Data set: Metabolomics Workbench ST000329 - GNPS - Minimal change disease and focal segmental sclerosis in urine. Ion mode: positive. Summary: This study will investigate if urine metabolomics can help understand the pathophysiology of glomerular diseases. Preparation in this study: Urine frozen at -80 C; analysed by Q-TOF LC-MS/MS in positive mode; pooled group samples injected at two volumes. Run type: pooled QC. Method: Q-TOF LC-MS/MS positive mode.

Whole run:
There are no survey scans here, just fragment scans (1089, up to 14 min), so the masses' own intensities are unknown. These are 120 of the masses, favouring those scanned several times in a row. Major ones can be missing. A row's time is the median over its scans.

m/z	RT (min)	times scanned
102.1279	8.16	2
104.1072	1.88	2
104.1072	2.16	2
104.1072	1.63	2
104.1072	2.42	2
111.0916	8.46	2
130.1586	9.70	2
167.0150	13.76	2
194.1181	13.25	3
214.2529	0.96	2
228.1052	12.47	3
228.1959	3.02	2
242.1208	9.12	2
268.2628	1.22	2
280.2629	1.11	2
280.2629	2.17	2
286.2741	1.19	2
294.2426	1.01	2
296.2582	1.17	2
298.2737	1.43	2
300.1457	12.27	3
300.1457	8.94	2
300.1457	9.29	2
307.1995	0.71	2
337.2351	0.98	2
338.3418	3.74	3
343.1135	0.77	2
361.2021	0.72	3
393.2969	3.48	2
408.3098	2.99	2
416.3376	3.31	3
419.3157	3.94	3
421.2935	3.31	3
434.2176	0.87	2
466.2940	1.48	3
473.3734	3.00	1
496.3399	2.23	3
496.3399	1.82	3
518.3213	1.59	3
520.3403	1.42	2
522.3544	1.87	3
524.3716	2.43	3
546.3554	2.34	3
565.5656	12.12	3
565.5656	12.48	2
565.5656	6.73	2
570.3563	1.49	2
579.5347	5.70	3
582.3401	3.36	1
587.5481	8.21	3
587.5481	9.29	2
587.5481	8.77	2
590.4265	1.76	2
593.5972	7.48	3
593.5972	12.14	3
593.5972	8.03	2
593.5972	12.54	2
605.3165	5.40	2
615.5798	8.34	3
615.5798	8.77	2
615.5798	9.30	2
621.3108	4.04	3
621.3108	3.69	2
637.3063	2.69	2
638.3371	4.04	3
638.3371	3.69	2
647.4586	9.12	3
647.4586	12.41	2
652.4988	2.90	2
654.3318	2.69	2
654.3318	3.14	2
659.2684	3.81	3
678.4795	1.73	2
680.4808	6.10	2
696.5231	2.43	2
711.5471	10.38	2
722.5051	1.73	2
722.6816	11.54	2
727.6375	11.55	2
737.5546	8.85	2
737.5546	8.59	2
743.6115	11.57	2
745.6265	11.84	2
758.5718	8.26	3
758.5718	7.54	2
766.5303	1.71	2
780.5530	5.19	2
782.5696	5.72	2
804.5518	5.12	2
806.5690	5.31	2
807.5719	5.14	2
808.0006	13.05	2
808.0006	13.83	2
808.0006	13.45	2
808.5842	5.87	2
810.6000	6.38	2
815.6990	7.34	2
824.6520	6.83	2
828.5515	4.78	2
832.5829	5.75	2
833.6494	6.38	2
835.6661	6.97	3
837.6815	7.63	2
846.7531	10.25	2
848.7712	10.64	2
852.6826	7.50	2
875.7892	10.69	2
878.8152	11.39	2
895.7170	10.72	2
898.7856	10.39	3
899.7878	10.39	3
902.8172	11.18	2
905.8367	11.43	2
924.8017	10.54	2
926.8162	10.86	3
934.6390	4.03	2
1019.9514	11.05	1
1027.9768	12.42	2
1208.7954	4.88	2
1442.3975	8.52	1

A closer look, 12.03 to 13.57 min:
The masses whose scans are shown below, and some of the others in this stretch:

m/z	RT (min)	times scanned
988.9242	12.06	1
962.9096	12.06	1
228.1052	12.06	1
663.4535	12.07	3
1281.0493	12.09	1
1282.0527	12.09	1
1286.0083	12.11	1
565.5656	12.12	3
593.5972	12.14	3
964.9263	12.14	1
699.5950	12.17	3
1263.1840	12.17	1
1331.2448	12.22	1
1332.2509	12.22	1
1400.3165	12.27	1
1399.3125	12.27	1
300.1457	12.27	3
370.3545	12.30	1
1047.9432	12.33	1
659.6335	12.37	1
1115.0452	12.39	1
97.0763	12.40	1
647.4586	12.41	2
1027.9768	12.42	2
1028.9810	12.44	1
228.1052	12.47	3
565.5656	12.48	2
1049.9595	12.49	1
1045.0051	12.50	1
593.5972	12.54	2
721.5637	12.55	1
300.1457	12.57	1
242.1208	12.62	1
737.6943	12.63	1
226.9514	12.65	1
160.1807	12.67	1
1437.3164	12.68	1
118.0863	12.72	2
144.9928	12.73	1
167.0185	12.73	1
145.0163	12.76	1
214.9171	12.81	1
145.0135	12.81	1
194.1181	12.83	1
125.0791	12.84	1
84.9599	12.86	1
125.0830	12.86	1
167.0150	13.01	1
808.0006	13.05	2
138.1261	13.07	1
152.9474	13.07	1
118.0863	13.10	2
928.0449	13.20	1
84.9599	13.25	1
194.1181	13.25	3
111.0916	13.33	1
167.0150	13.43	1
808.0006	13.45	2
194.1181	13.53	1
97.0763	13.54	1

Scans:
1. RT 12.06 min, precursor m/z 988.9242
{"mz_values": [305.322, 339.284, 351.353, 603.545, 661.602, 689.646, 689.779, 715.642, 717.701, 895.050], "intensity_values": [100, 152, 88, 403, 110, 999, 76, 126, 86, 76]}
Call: Ion formula probably C63H122NO6+.

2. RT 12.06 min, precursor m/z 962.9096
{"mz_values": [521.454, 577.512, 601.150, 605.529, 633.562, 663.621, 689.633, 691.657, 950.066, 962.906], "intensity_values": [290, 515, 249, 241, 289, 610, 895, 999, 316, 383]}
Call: Ion formula probably C61H120NO6+.

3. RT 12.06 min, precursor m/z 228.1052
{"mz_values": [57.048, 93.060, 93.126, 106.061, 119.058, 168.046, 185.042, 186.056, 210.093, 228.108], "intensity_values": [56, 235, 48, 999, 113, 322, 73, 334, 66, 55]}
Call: The ion is C11H18NO2S+. A better scan would help confirm this. Much of the strong signal is not assigned to this ion.

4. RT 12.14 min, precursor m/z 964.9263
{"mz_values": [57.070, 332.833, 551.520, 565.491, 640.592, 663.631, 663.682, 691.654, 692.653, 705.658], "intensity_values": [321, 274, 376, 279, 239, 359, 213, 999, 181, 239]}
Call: Assigned ions: 692.653 C44H86NO4+, 691.654 C45H87O4+, 57.070 C4H9+. Ion formula probably C61H122NO6+.

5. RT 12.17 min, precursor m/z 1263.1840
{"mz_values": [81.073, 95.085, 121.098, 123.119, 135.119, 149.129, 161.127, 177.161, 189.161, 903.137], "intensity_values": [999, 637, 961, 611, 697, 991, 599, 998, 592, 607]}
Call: Small ions: 95.085 C7H11+. No formula scored well. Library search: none.

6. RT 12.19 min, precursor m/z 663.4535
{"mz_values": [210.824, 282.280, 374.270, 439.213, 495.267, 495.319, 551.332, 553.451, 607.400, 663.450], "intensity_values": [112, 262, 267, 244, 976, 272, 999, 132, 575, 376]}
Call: The ion is C42H64O4P+. A better scan would help confirm this.

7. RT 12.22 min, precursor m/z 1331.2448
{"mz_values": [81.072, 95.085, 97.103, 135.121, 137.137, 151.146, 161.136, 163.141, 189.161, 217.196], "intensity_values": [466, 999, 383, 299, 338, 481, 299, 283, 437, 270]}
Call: Small ions: 95.085 C7H11+. No formula scored well. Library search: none.

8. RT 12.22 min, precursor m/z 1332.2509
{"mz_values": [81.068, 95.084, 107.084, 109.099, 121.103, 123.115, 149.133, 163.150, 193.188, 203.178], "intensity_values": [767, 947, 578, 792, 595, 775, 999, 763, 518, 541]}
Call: No formula scored well. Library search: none.

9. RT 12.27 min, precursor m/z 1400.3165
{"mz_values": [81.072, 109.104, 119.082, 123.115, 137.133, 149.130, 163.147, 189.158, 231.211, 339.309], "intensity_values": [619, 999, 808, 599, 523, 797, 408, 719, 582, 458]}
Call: Small ions: 163.147 C12H19+, 137.133 C10H17+. No formula scored well. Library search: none.

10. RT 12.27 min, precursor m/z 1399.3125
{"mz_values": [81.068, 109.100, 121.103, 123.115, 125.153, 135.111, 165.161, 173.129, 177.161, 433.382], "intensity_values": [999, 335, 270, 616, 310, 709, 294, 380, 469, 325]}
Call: Small ions: 123.115 C9H15+. No formula scored well. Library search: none.

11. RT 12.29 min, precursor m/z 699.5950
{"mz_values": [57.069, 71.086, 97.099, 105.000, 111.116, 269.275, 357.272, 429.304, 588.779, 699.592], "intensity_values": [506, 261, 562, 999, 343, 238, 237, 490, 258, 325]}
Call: Small ions: 111.116 C8H15+, 57.069 C4H9+. No formula scored well. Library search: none.

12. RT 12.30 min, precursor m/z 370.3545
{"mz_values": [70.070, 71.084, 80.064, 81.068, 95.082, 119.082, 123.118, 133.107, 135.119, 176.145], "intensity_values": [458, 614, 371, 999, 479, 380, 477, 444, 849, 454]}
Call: Ion formula probably C27H45+. The selected precursor is its M+1 isotope peak.

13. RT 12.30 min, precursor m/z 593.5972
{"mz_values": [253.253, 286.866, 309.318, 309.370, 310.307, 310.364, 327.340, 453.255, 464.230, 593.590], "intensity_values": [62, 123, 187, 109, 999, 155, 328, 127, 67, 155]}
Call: Ion formula probably C38H77N2O2+. Much of the strong signal is not assigned to this ion.

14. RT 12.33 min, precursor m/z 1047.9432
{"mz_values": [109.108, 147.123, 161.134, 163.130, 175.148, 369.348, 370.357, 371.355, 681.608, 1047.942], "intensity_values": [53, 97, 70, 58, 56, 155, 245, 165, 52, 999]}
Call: Small ions: 147.123 C5H15N4O+. No formula scored well. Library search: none.

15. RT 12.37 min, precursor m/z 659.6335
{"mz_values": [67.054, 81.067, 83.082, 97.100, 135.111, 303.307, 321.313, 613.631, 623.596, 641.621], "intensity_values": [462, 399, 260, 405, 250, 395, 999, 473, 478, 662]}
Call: Neutral losses: H2O to 641.621. Fragment formulas: 641.621 C44H81O2+, 321.313 C22H41O+. Ion formula probably C44H83O3+.

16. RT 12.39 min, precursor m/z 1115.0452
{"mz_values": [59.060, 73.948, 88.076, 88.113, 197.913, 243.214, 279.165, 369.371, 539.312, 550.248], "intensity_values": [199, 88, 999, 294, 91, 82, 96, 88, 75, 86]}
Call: Small ions: 88.076 C4H10NO+, 59.060 C2H7N2+. No formula scored well. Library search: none.

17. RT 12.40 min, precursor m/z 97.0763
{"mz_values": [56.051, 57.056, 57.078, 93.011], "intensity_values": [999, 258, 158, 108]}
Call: Ion formula probably C5H9N2+. Much of the strong signal is not assigned to this ion.

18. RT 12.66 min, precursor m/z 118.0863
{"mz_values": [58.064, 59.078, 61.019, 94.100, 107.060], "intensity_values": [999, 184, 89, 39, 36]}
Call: The ion is C5H12NO2+.

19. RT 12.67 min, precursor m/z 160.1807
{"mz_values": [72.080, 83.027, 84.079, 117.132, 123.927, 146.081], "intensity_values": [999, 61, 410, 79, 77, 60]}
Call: Peaks explained: 84.079 C5H10N+, 72.080 C4H10N+. The ion is C8H22N3+. Class: Organonitrogen compounds.

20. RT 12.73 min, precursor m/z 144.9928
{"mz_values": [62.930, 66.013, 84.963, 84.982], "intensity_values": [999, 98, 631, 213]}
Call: Likely inorganic or metal-containing ion.

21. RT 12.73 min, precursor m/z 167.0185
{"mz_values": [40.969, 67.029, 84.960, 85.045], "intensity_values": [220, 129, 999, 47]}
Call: Likely inorganic or metal-containing ion.

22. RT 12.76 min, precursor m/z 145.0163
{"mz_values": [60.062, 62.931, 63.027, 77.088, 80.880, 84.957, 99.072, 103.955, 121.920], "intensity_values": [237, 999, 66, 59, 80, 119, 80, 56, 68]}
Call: Ion formula probably C6H6KN2+. Another ion of the same compound would help confirm this. Much of the strong signal is not assigned to this ion.

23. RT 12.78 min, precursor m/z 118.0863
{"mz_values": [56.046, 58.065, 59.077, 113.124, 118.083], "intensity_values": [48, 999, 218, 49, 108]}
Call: The ion is C5H12NO2+.

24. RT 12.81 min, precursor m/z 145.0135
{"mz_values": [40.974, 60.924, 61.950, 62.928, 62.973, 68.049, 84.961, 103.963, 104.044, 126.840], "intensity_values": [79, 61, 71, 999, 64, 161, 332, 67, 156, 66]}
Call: Likely inorganic or metal-containing ion.

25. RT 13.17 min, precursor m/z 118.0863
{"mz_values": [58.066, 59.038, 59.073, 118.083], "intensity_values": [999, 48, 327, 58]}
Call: The ion is C5H12NO2+.

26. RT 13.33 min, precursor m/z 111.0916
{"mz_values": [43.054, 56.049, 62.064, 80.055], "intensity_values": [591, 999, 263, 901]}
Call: Assigned product ions: 56.049 C3H6N+, 43.054 C3H7+. The ion is C6H11N2+.

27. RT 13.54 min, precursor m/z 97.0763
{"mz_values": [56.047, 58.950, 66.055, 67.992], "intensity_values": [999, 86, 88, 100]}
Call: Ion formula probably C5H9N2+. Much of the strong signal is not assigned to this ion.

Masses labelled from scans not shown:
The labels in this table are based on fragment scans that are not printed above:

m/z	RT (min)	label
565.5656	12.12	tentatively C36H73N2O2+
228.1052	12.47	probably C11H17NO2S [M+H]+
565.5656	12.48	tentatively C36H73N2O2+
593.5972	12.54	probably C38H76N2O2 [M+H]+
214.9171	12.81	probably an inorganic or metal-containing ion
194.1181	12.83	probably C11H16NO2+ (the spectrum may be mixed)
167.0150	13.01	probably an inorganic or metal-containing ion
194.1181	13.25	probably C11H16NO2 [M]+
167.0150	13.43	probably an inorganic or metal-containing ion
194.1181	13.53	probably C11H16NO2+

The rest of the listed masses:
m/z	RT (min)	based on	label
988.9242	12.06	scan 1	tentatively C63H122NO6+
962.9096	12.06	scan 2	tentatively C61H120NO6+
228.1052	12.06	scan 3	probably C11H18NO2S+ (the spectrum may be mixed)
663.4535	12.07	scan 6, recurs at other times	probably C42H64O4P+ (perhaps background, or a peak's tail)
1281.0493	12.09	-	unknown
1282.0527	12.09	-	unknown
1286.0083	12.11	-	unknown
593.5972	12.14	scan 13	tentatively C38H77N2O2+ (the spectrum may be mixed)
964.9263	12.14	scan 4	tentatively C61H122NO6+
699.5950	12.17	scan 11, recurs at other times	unknown (perhaps background, or a peak's tail)
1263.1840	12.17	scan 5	unknown
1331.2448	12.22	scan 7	unknown
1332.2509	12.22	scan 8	unknown
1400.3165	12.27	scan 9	unknown
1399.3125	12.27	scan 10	unknown
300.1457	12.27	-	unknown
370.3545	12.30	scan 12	perhaps an isotope peak of C27H45+
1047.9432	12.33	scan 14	unknown
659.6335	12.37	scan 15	tentatively C44H83O3+
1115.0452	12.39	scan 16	unknown
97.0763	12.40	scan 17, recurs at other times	tentatively C5H9N2+ (the spectrum may be mixed) (perhaps background, or a peak's tail)
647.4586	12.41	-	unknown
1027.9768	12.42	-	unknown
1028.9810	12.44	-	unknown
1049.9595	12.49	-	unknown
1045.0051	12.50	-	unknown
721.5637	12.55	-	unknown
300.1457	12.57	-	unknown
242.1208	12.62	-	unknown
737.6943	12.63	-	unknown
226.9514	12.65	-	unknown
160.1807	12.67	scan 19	C8H22N3+
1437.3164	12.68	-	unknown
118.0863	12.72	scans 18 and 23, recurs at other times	C5H12NO2+ (perhaps background, or a peak's tail)
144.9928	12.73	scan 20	probably an inorganic or metal-containing ion
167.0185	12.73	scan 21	probably an inorganic or metal-containing ion
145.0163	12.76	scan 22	tentatively C6H6KN2+ (the spectrum may be mixed)
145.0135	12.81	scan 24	probably an inorganic or metal-containing ion
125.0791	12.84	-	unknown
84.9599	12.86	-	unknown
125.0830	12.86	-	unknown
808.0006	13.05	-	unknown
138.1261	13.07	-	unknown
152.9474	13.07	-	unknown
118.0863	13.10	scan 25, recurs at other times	C5H12NO2+ (perhaps background, or a peak's tail)
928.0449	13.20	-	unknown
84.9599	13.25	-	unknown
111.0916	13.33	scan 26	C6H11N2+
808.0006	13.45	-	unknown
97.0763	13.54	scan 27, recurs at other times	tentatively C5H9N2+ (the spectrum may be mixed) (perhaps background, or a peak's tail)